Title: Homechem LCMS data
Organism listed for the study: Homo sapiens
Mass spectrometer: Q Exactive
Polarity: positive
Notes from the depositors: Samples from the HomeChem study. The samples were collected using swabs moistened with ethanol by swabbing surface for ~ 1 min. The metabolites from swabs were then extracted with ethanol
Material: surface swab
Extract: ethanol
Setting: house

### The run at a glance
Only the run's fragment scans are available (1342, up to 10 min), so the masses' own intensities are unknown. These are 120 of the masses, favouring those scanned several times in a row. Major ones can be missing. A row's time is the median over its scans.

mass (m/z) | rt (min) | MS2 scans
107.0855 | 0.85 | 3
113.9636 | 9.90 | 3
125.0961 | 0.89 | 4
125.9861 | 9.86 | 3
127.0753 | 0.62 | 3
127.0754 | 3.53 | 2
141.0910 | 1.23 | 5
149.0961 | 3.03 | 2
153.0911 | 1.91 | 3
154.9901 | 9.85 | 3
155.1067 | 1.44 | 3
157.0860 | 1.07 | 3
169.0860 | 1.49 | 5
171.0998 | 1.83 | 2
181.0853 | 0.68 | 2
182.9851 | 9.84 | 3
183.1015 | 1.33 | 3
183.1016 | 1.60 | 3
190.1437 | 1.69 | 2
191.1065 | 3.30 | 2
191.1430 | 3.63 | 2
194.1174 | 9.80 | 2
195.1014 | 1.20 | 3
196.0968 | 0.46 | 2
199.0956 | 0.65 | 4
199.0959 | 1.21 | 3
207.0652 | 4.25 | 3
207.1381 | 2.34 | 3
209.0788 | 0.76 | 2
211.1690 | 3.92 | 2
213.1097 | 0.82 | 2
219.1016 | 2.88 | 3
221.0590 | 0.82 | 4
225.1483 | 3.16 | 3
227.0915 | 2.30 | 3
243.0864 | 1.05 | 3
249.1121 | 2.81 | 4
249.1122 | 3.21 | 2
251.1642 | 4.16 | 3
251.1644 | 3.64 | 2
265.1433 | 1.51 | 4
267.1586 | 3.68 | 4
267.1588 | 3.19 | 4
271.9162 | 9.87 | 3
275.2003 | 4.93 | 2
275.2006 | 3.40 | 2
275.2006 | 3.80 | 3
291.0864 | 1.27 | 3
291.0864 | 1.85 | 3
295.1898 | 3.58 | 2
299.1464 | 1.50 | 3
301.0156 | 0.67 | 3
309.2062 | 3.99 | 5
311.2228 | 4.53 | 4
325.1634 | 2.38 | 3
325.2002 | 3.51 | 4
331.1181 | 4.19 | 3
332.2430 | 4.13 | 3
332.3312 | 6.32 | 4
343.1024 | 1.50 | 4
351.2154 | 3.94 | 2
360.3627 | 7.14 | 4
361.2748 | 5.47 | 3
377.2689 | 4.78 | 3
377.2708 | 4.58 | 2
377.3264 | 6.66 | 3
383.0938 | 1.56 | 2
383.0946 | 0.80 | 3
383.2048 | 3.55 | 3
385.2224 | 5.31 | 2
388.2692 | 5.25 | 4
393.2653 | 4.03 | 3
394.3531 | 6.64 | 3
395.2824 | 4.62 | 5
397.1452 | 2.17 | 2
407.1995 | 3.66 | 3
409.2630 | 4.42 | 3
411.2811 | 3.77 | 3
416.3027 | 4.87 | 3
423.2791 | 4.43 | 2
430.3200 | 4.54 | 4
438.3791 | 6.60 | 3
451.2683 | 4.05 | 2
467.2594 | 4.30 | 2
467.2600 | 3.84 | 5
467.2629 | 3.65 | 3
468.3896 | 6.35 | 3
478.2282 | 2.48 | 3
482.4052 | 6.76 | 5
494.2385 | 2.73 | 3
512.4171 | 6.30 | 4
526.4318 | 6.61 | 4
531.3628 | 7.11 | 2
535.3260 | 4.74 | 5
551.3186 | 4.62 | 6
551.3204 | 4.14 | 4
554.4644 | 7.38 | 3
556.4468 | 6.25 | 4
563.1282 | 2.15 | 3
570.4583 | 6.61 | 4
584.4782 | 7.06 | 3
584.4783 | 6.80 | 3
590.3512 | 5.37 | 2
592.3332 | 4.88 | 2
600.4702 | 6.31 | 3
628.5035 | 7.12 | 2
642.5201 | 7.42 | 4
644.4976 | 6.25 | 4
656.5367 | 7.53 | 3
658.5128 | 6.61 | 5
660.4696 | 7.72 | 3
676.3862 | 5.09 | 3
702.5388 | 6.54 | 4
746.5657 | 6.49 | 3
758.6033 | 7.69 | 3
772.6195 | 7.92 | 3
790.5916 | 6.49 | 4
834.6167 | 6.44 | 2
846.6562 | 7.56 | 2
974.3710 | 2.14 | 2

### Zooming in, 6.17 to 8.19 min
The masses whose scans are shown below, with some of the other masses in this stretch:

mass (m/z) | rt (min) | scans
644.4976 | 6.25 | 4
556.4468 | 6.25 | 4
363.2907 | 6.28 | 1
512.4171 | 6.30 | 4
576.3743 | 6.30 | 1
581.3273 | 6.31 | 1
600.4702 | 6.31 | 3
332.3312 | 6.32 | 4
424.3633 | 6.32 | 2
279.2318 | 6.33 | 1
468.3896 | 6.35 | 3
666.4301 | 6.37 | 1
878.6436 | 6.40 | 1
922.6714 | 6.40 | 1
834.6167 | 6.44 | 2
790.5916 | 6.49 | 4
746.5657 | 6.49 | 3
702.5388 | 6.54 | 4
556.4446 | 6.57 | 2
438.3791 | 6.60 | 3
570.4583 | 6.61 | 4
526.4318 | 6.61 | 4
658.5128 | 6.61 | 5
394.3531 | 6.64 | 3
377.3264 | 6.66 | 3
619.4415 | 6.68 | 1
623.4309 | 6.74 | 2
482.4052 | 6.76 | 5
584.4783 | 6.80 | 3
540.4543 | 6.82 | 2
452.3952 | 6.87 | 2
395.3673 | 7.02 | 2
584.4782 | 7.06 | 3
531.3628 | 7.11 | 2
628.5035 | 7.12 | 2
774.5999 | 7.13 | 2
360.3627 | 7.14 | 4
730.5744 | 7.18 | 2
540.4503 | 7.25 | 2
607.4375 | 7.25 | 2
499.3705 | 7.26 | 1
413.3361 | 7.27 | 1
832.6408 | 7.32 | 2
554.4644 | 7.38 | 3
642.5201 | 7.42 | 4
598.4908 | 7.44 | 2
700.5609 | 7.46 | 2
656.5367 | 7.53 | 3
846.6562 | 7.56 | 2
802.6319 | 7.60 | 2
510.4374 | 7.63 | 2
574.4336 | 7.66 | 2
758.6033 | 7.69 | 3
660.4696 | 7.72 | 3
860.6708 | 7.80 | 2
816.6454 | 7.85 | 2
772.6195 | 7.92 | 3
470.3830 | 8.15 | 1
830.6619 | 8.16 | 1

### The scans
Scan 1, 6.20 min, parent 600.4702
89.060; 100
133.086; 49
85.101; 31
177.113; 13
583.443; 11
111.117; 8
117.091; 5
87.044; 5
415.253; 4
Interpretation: [M+NH4]+ of C30H62O10; a weak lead is CCCCCCCCCCOCC(C)OCC(C)OCCOCCOCCOCCOCCOCCOCCO or something close to it. Estimated probability 0.50. Class: Organooxygen compounds.
Fragment ions:
  m/z 583.443 C30H63O10+
  m/z 415.253 C18H39O10+
  m/z 177.113 C8H17O4+
  m/z 133.086 C6H13O3+
  m/z 117.091 C6H13O2+
  m/z 111.117 C8H15+
  m/z 89.060 C4H9O2+
  m/z 87.044 C4H7O2+
  m/z 85.101 C6H13+

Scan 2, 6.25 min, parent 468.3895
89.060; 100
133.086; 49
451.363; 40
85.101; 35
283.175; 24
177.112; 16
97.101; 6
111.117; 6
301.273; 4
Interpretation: C24H54NO7+; most likely C24H50O7 as [M+NH4]+. No structure assigned. Estimated probability 0.81. Class: Organooxygen compounds.
Ranked candidates for C24H50O7 [M+NH4]+:
  Hexaethylene glycol monododecyl ether, CCCCCCCCCCCCOCCOCCOCCOCCOCCOCCO: 0.38
  CCCCCCCCCCC(C)OCCOCCOCCOCCOCCOCCO (in silico): 0.05
  not listed: 0.57
Fragment ions:
  m/z 451.363 C24H51O7+
  m/z 283.175 C12H27O7+
  m/z 111.117 C8H15+
  m/z 97.101 C7H13+
  m/z 85.101 C6H13+

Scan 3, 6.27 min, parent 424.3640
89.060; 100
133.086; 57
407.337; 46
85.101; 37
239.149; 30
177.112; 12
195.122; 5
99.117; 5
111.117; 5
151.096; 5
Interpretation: [M+NH4]+ of C22H46O6; probably Laureth-5, CCCCCCCCCCCCOCCOCCOCCOCCOCCO or a near isomer. Estimated probability 0.81. Class: Organooxygen compounds.
Fragment ions:
  m/z 407.337 C22H47O6+
  m/z 239.149 C10H23O6+
  m/z 195.122 C8H19O5+
  m/z 151.096 C6H15O4+
  m/z 111.117 C8H15+
  m/z 99.117 C7H15+
  m/z 85.101 C6H13+

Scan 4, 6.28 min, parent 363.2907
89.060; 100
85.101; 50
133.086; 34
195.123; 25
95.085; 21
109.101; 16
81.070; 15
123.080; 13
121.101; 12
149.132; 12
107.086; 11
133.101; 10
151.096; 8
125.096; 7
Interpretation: Tentative composition C23H39O3+. This scan alone may not settle the call. Estimated probability 0.59.
Fragment ions:
  m/z 149.132 C11H17+
  m/z 133.101 C10H13+
  m/z 125.096 C8H13O+
  m/z 123.080 C8H11O+
  m/z 121.101 C9H13+
  m/z 109.101 C8H13+
  m/z 107.086 C8H11+
  m/z 95.085 C7H11+
  m/z 85.101 C6H13+
  m/z 81.070 C6H9+

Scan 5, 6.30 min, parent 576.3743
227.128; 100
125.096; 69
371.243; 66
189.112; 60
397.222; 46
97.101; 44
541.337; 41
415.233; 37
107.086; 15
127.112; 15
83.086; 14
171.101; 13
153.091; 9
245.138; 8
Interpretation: Tentative composition C29H54NO10+.
Fragment ions:
  m/z 541.337 C29H49O9+
  m/z 415.233 C21H35O8+
  m/z 371.243 C20H35O6+
  m/z 245.138 C12H21O5+
  m/z 227.128 C12H19O4+
  m/z 189.112 C9H17O4+
  m/z 171.101 C9H15O3+
  m/z 153.091 C9H13O2+
  m/z 127.112 C8H15O+
  m/z 125.096 C8H13O+
  m/z 107.086 C8H11+
  m/z 97.101 C7H13+
  m/z 83.086 C6H11+

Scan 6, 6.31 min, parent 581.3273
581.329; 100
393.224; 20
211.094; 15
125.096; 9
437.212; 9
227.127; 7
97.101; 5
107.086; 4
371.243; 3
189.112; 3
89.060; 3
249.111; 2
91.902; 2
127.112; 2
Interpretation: Tentative composition C29H50NaO10+.
Fragment ions:
  m/z 581.329 precursor
  m/z 393.224 C20H34NaO6+
  m/z 371.243 C20H35O6+
  m/z 227.127 C12H19O4+
  m/z 211.094 C9H16NaO4+
  m/z 189.112 C9H17O4+
  m/z 127.112 C8H15O+
  m/z 125.096 C8H13O+
  m/z 107.086 C8H11+
  m/z 97.101 C7H13+
  m/z 89.060 C4H9O2+

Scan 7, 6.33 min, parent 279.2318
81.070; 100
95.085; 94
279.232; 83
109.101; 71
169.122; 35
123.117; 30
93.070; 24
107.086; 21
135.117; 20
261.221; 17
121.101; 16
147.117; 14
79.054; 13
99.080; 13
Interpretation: Probably FA 18:3, C18H30O2, as [M+H]+. Estimated probability 0.81.
Fragment ions:
  m/z 279.232 precursor
  m/z 261.221 C18H29O+
  m/z 169.122 C10H17O2+
  m/z 147.117 C11H15+
  m/z 135.117 C10H15+
  m/z 123.117 C9H15+
  m/z 121.101 C9H13+
  m/z 109.101 C8H13+
  m/z 107.086 C8H11+
  m/z 99.080 C6H11O+
  m/z 95.085 C7H11+
  m/z 93.070 C7H9+
  m/z 81.070 C6H9+
  m/z 79.054 C6H7+

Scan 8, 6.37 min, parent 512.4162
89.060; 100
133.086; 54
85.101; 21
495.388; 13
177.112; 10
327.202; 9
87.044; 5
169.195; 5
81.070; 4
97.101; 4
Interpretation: [M+NH4]+ of C26H54O8; a weak lead is Dodecylheptaglycol, CCCCCCCCCCCCOCCOCCOCCOCCOCCOCCOCCO or something close to it. Estimated probability 0.69. Class: Organooxygen compounds.
Fragment ions:
  m/z 495.388 C26H55O8+
  m/z 327.202 C14H31O8+
  m/z 177.112 C8H17O4+
  m/z 169.195 C12H25+
  m/z 133.086 C6H13O3+
  m/z 97.101 C7H13+
  m/z 89.060 C4H9O2+
  m/z 87.044 C4H7O2+
  m/z 85.101 C6H13+
  m/z 81.070 C6H9+

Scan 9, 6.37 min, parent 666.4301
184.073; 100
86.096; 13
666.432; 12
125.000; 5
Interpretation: A weak lead: PC 25:1;O2, C33H64NO10P, [M+H]+. Estimated probability 0.69.
Fragment ions:
  m/z 666.432 precursor
  m/z 184.073 C5H15NO4P+
  m/z 125.000 C2H6O4P+
  m/z 86.096 C5H12N+

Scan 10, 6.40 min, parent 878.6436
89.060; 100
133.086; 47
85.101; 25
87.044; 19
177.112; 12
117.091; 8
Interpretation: [M+NH4]+ of C43H88O16; a weak lead is CCCCCCCCCCCCCOCCOCCOCCOCCOCCOCCOCCOCCOCCOCCOCCOCCOCCOCCOCCO or something close to it. Estimated probability 0.52. Class: Organooxygen compounds.
Ranked candidates for C43H88O16 [M+NH4]+:
  CCCCCCCCCCCCCOCCOCCOCCOCCOCCOCCOCCOCCOCCOCCOCCOCCOCCOCCOCCO: 0.14
  not listed: 0.86
Fragment ions:
  m/z 177.112 C8H17O4+
  m/z 133.086 C6H13O3+
  m/z 117.091 C6H13O2+
  m/z 89.060 C4H9O2+
  m/z 87.044 C4H7O2+
  m/z 85.101 C6H13+

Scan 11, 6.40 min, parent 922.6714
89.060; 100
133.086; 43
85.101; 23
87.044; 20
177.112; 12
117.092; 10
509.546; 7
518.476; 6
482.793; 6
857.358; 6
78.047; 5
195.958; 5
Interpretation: C45H96NO17+; most likely C45H92O17 as [M+NH4]+. No structure assigned. Estimated probability 0.80. Class: Organooxygen compounds. This scan alone may not settle the call.
Ranked candidates for C45H92O17 [M+NH4]+:
  CCCCCCCCCCOCC(C)OCC(C)OCC(C)OCCOCCOCCOCCOCCOCCOCCOCCOCCOCCOCCOCCOCCO (in silico): 0.12
  not listed: 0.88
Fragment ions:
  m/z 518.476 C30H64NO5+
  m/z 177.112 C8H17O4+
  m/z 133.086 C6H13O3+
  m/z 117.092 C6H13O2+
  m/z 89.060 C4H9O2+
  m/z 87.044 C4H7O2+
  m/z 85.101 C6H13+

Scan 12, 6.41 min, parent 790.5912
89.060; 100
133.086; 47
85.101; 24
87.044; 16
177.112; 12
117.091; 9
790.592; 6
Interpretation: C39H84NO14+; most likely C39H80O14 as [M+NH4]+. No structure assigned. Estimated probability 0.84.
Ranked candidates for C39H80O14 [M+NH4]+:
  CCCCCCCCCCCCCOCCOCCOCCOCCOCCOCCOCCOCCOCCOCCOCCOCCOCCO: 0.45
  CC(C)CCCCCCCCCCOCCOCCOCCOCCOCCOCCOCCOCCOCCOCCOCCOCCOCCO: 0.05
  not listed: 0.50
Fragment ions:
  m/z 790.592 precursor
  m/z 177.112 C8H17O4+
  m/z 133.086 C6H13O3+
  m/z 117.091 C6H13O2+
  m/z 89.060 C4H9O2+
  m/z 87.044 C4H7O2+
  m/z 85.101 C6H13+

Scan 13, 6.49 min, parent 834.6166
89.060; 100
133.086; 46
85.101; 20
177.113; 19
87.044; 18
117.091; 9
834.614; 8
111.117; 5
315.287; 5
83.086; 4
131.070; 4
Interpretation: [M+NH4]+ of C41H84O15; a weak lead is CCCCCCCCCCCCCOCCOCCOCCOCCOCCOCCOCCOCCOCCOCCOCCOCCOCCOCCO or something close to it. Estimated probability 0.51. Class: Organooxygen compounds.
Ranked candidates for C41H84O15 [M+NH4]+:
  CCCCCCCCCCCCCOCCOCCOCCOCCOCCOCCOCCOCCOCCOCCOCCOCCOCCOCCO: 0.37
  CC(C)CCCCCCCCCCOCCOCCOCCOCCOCCOCCOCCOCCOCCOCCOCCOCCOCCOCCO: 0.05
  not listed: 0.58
Fragment ions:
  m/z 834.614 precursor
  m/z 177.113 C8H17O4+
  m/z 133.086 C6H13O3+
  m/z 131.070 C6H11O3+
  m/z 117.091 C6H13O2+
  m/z 111.117 C8H15+
  m/z 89.060 C4H9O2+
  m/z 87.044 C4H7O2+
  m/z 85.101 C6H13+
  m/z 83.086 C6H11+

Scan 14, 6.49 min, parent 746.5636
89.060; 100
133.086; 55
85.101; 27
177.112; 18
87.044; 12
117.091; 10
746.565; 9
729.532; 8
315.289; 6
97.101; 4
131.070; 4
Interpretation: [M+NH4]+ of C37H76O13; a weak lead is CCCCCCCCCCCCCOCCOCCOCCOCCOCCOCCOCCOCCOCCOCCOCCOCCO or something close to it. Estimated probability 0.51.
Ranked candidates for C37H76O13 [M+NH4]+:
  CCCCCCCCCCCCCOCCOCCOCCOCCOCCOCCOCCOCCOCCOCCOCCOCCO: 0.37
  CC(C)CCCCCCCCCCOCCOCCOCCOCCOCCOCCOCCOCCOCCOCCOCCOCCO: 0.04
  not listed: 0.59
Fragment ions:
  m/z 746.565 precursor
  m/z 315.289 C19H39O3+
  m/z 177.112 C8H17O4+
  m/z 133.086 C6H13O3+
  m/z 131.070 C6H11O3+
  m/z 117.091 C6H13O2+
  m/z 97.101 C7H13+
  m/z 89.060 C4H9O2+
  m/z 87.044 C4H7O2+
  m/z 85.101 C6H13+

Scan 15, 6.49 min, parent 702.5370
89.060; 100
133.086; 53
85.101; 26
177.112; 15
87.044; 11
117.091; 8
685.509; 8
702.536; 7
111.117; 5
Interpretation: C35H76NO12+; most likely C35H72O12 as [M+NH4]+. No structure assigned. Estimated probability 0.80. Class: Organooxygen compounds.
Ranked candidates for C35H72O12 [M+NH4]+:
  CCCCCCCCCCCCCOCCOCCOCCOCCOCCOCCOCCOCCOCCOCCOCCO: 0.47
  CC(C)CCCCCCCCCCOCCOCCOCCOCCOCCOCCOCCOCCOCCOCCOCCO: 0.04
  not listed: 0.49
Fragment ions:
  m/z 702.536 precursor
  m/z 685.509 C35H73O12+
  m/z 177.112 C8H17O4+
  m/z 133.086 C6H13O3+
  m/z 117.091 C6H13O2+
  m/z 111.117 C8H15+
  m/z 89.060 C4H9O2+
  m/z 87.044 C4H7O2+
  m/z 85.101 C6H13+

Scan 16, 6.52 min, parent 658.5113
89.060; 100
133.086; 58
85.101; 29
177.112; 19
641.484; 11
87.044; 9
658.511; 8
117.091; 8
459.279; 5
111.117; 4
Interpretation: [M+NH4]+ of C33H68O11; a weak lead is C13-Alcohol-10-ethoxylate, CCCCCCCCCCCCCOCCOCCOCCOCCOCCOCCOCCOCCOCCOCCO or something close to it. Estimated probability 0.52. Class: Organooxygen compounds.
Ranked candidates for C33H68O11 [M+NH4]+:
  C13-Alcohol-10-ethoxylate, CCCCCCCCCCCCCOCCOCCOCCOCCOCCOCCOCCOCCOCCOCCO: 0.41
  CC(C)CCCCCCCCCCOCCOCCOCCOCCOCCOCCOCCOCCOCCOCCO: 0.05
  not listed: 0.54
Fragment ions:
  m/z 658.511 precursor
  m/z 641.484 C33H69O11+
  m/z 459.279 C20H43O11+
  m/z 177.112 C8H17O4+
  m/z 133.086 C6H13O3+
  m/z 117.091 C6H13O2+
  m/z 111.117 C8H15+
  m/z 89.060 C4H9O2+
  m/z 87.044 C4H7O2+
  m/z 85.101 C6H13+

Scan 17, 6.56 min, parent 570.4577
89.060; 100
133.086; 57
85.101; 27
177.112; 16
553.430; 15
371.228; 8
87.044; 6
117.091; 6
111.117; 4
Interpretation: C29H64NO9+; most likely C29H60O9 as [M+NH4]+. No structure assigned. Estimated probability 0.98. Class: Organooxygen compounds.
Ranked candidates for C29H60O9 [M+NH4]+:
  CCCCCCCCCCCCCOCCOCCOCCOCCOCCOCCOCCOCCO: 0.24
  CCCCCCCCCCCCOCCOCCOCCOCCOCCOCCOCCOCCOC: 0.04
  CC(C)CCCCCCCCCCOCCOCCOCCOCCOCCOCCOCCOCCO: 0.03
  not listed: 0.69
Fragment ions:
  m/z 553.430 C29H61O9+
  m/z 371.228 C16H35O9+
  m/z 177.112 C8H17O4+
  m/z 133.086 C6H13O3+
  m/z 117.091 C6H13O2+
  m/z 111.117 C8H15+
  m/z 89.060 C4H9O2+
  m/z 87.044 C4H7O2+
  m/z 85.101 C6H13+

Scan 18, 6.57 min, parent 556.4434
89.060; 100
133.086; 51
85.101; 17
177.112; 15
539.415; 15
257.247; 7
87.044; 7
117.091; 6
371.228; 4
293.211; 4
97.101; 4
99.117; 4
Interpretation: [M+NH4]+ of C28H58O9; a weak lead is Octaethylene glycol monododecyl ether, CCCCCCCCCCCCOCCOCCOCCOCCOCCOCCOCCOCCO or something close to it. Estimated probability 0.58. Class: Organooxygen compounds.
Fragment ions:
  m/z 539.415 C28H59O9+
  m/z 371.228 C16H35O9+
  m/z 293.211 C18H29O3+
  m/z 257.247 C16H33O2+
  m/z 177.112 C8H17O4+
  m/z 133.086 C6H13O3+
  m/z 117.091 C6H13O2+
  m/z 99.117 C7H15+
  m/z 97.101 C7H13+
  m/z 89.060 C4H9O2+
  m/z 87.044 C4H7O2+
  m/z 85.101 C6H13+

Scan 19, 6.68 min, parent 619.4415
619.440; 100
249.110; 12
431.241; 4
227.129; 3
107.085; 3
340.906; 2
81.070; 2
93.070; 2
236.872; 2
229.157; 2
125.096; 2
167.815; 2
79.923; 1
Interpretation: Tentative composition C31H64NaO10+. Another ion of the same compound would help confirm this. Estimated probability 0.55.
Fragment ions:
  m/z 619.440 precursor
  m/z 125.096 C8H13O+
  m/z 107.085 C8H11+
  m/z 93.070 C7H9+
  m/z 81.070 C6H9+

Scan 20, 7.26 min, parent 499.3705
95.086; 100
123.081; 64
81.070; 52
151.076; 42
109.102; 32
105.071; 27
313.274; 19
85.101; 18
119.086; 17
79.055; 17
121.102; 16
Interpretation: Fragments with one fitting formula: 151.076 C9H11O2+, 123.081 C8H11O+, 109.102 C8H13+, 95.086 C7H11+, 85.101 C6H13+, 81.070 C6H9+, 79.055 C6H7+. Formula: undetermined. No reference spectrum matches.

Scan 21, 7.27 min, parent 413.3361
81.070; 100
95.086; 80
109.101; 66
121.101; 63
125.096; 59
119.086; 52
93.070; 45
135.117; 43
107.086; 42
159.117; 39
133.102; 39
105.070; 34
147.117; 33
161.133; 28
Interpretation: Fragments with one fitting formula: 161.133 C12H17+, 159.117 C12H15+, 147.117 C11H15+, 135.117 C10H15+, 133.102 C10H13+, 125.096 C8H13O+, 121.101 C9H13+, 119.086 C9H11+, 109.101 C8H13+, 107.086 C8H11+, 105.070 C8H9+, 95.086 C7H11+, 93.070 C7H9+, 81.070 C6H9+. Ranked ion formulas (unconfirmed): C23H45N2O4+ 0.34. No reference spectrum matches.

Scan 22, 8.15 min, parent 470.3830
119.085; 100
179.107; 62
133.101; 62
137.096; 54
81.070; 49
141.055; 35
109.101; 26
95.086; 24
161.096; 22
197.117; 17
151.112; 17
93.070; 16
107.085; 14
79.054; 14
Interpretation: C27H52NO5+; most likely C27H48O5 as [M+NH4]+. No structure assigned. Estimated probability 0.77.
Fragment ions:
  m/z 197.117 C11H17O3+
  m/z 179.107 C11H15O2+
  m/z 161.096 C11H13O+
  m/z 151.112 C10H15O+
  m/z 141.055 C7H9O3+
  m/z 137.096 C9H13O+
  m/z 133.101 C10H13+
  m/z 119.085 C9H11+
  m/z 109.101 C8H13+
  m/z 107.085 C8H11+
  m/z 95.086 C7H11+
  m/z 93.070 C7H9+
  m/z 81.070 C6H9+
  m/z 79.054 C6H7+

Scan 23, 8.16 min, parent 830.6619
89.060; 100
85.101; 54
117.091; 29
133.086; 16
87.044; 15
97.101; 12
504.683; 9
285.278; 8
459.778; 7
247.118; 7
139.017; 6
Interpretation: Fragments with one fitting formula: 133.086 C6H13O3+, 117.091 C6H13O2+, 97.101 C7H13+, 89.060 C4H9O2+, 87.044 C4H7O2+, 85.101 C6H13+. Commonly read as 133.086 (polyethylene glycol unit), 89.060 (polyethylene glycol unit), though other structures fit. Formula: undetermined. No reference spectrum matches.

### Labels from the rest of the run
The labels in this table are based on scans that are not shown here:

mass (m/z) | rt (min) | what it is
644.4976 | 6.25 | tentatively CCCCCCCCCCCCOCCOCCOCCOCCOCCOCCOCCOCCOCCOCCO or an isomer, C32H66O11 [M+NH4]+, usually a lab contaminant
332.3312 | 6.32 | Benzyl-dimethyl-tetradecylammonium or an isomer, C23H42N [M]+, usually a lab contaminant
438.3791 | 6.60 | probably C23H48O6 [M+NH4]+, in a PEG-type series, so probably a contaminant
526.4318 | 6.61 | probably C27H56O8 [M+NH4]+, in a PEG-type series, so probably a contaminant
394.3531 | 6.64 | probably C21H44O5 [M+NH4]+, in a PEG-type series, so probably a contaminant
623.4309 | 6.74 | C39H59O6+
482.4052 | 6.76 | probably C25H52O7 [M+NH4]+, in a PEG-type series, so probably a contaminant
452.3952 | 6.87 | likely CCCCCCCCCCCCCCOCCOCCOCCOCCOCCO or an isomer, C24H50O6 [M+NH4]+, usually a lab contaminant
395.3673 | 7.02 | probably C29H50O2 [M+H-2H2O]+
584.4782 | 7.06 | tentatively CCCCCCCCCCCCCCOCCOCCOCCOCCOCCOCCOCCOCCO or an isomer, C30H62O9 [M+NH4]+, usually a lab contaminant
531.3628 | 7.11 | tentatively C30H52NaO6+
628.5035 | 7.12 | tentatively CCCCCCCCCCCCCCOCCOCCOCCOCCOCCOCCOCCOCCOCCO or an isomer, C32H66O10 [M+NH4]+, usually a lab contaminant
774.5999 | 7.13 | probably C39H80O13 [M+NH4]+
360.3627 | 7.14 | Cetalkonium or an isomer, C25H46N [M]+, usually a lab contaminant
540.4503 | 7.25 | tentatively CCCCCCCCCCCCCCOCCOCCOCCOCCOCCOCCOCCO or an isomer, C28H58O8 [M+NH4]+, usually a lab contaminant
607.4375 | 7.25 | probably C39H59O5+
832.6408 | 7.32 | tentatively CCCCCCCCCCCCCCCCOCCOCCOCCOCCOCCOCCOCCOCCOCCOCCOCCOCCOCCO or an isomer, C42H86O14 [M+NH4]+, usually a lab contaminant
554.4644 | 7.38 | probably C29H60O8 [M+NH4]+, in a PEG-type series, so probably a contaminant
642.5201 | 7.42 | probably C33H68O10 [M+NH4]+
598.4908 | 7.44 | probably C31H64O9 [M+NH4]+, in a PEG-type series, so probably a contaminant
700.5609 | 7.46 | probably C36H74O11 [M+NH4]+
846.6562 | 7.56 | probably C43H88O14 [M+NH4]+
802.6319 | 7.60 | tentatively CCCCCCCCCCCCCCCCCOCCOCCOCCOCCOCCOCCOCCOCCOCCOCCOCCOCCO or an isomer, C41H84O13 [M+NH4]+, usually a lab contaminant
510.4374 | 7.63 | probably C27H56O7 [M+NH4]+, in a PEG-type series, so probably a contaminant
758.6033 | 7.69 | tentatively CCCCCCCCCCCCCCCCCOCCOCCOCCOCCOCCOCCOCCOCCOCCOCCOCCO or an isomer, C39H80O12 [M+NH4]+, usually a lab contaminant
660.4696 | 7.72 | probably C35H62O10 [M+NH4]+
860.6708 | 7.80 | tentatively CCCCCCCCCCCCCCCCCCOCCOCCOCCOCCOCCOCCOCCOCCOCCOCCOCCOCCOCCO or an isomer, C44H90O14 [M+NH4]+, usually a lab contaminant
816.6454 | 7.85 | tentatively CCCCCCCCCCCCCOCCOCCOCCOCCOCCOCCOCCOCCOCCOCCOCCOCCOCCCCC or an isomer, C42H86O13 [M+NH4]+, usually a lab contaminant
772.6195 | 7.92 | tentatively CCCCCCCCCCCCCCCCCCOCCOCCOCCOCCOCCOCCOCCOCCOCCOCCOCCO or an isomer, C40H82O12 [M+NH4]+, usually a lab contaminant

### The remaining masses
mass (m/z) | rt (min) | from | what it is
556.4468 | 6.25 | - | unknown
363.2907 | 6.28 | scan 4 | tentatively C23H39O3+
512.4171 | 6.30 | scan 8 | tentatively Dodecylheptaglycol or an isomer, C26H54O8 [M+NH4]+, usually a lab contaminant
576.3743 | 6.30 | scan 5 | tentatively C29H54NO10+
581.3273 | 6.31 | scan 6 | tentatively C29H50NaO10+
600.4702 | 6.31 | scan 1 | tentatively CCCCCCCCCCOCC(C)OCC(C)OCCOCCOCCOCCOCCOCCOCCO or an isomer, C30H62O10 [M+NH4]+, usually a lab contaminant
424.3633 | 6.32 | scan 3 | likely Laureth-5 or an isomer, C22H46O6 [M+NH4]+, usually a lab contaminant
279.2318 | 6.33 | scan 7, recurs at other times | likely FA 18:3, C18H30O2 [M+H]+ (perhaps background, or a peak's tail)
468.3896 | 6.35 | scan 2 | probably C24H50O7 [M+NH4]+, in a PEG-type series, so probably a contaminant
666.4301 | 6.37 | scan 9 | tentatively PC 25:1;O2, C33H64NO10P [M+H]+
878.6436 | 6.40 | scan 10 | tentatively CCCCCCCCCCCCCOCCOCCOCCOCCOCCOCCOCCOCCOCCOCCOCCOCCOCCOCCOCCO or an isomer, C43H88O16 [M+NH4]+, usually a lab contaminant
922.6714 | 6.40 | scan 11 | probably C45H92O17 [M+NH4]+
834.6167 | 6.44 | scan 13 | tentatively CCCCCCCCCCCCCOCCOCCOCCOCCOCCOCCOCCOCCOCCOCCOCCOCCOCCOCCO or an isomer, C41H84O15 [M+NH4]+, usually a lab contaminant
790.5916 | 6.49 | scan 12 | probably C39H80O14 [M+NH4]+
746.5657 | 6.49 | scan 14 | tentatively CCCCCCCCCCCCCOCCOCCOCCOCCOCCOCCOCCOCCOCCOCCOCCOCCO or an isomer, C37H76O13 [M+NH4]+, usually a lab contaminant
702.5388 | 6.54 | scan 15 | probably C35H72O12 [M+NH4]+
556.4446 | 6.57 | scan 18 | tentatively Octaethylene glycol monododecyl ether or an isomer, C28H58O9 [M+NH4]+, usually a lab contaminant
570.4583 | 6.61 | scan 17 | probably C29H60O9 [M+NH4]+, in a PEG-type series, so probably a contaminant
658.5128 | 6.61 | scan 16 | tentatively C13-Alcohol-10-ethoxylate or an isomer, C33H68O11 [M+NH4]+, usually a lab contaminant
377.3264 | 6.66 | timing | probably [M+H]+ of the molecule that gives 394.3531 (C21H44O5), in a PEG-type series, so probably a contaminant
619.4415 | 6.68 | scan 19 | tentatively C31H64NaO10+
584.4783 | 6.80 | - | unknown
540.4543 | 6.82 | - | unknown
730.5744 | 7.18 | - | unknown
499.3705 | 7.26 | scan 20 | unknown
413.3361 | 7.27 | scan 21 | unknown
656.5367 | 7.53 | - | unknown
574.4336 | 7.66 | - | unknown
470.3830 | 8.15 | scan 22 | probably C27H48O5 [M+NH4]+
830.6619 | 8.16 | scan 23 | unknown

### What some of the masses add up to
- At 6.64 min, 2 masses probably come from one molecule, C21H44O5, in a PEG-type series, so probably a contaminant: 394.3531 [M+NH4]+ and 377.3264 [M+H]+.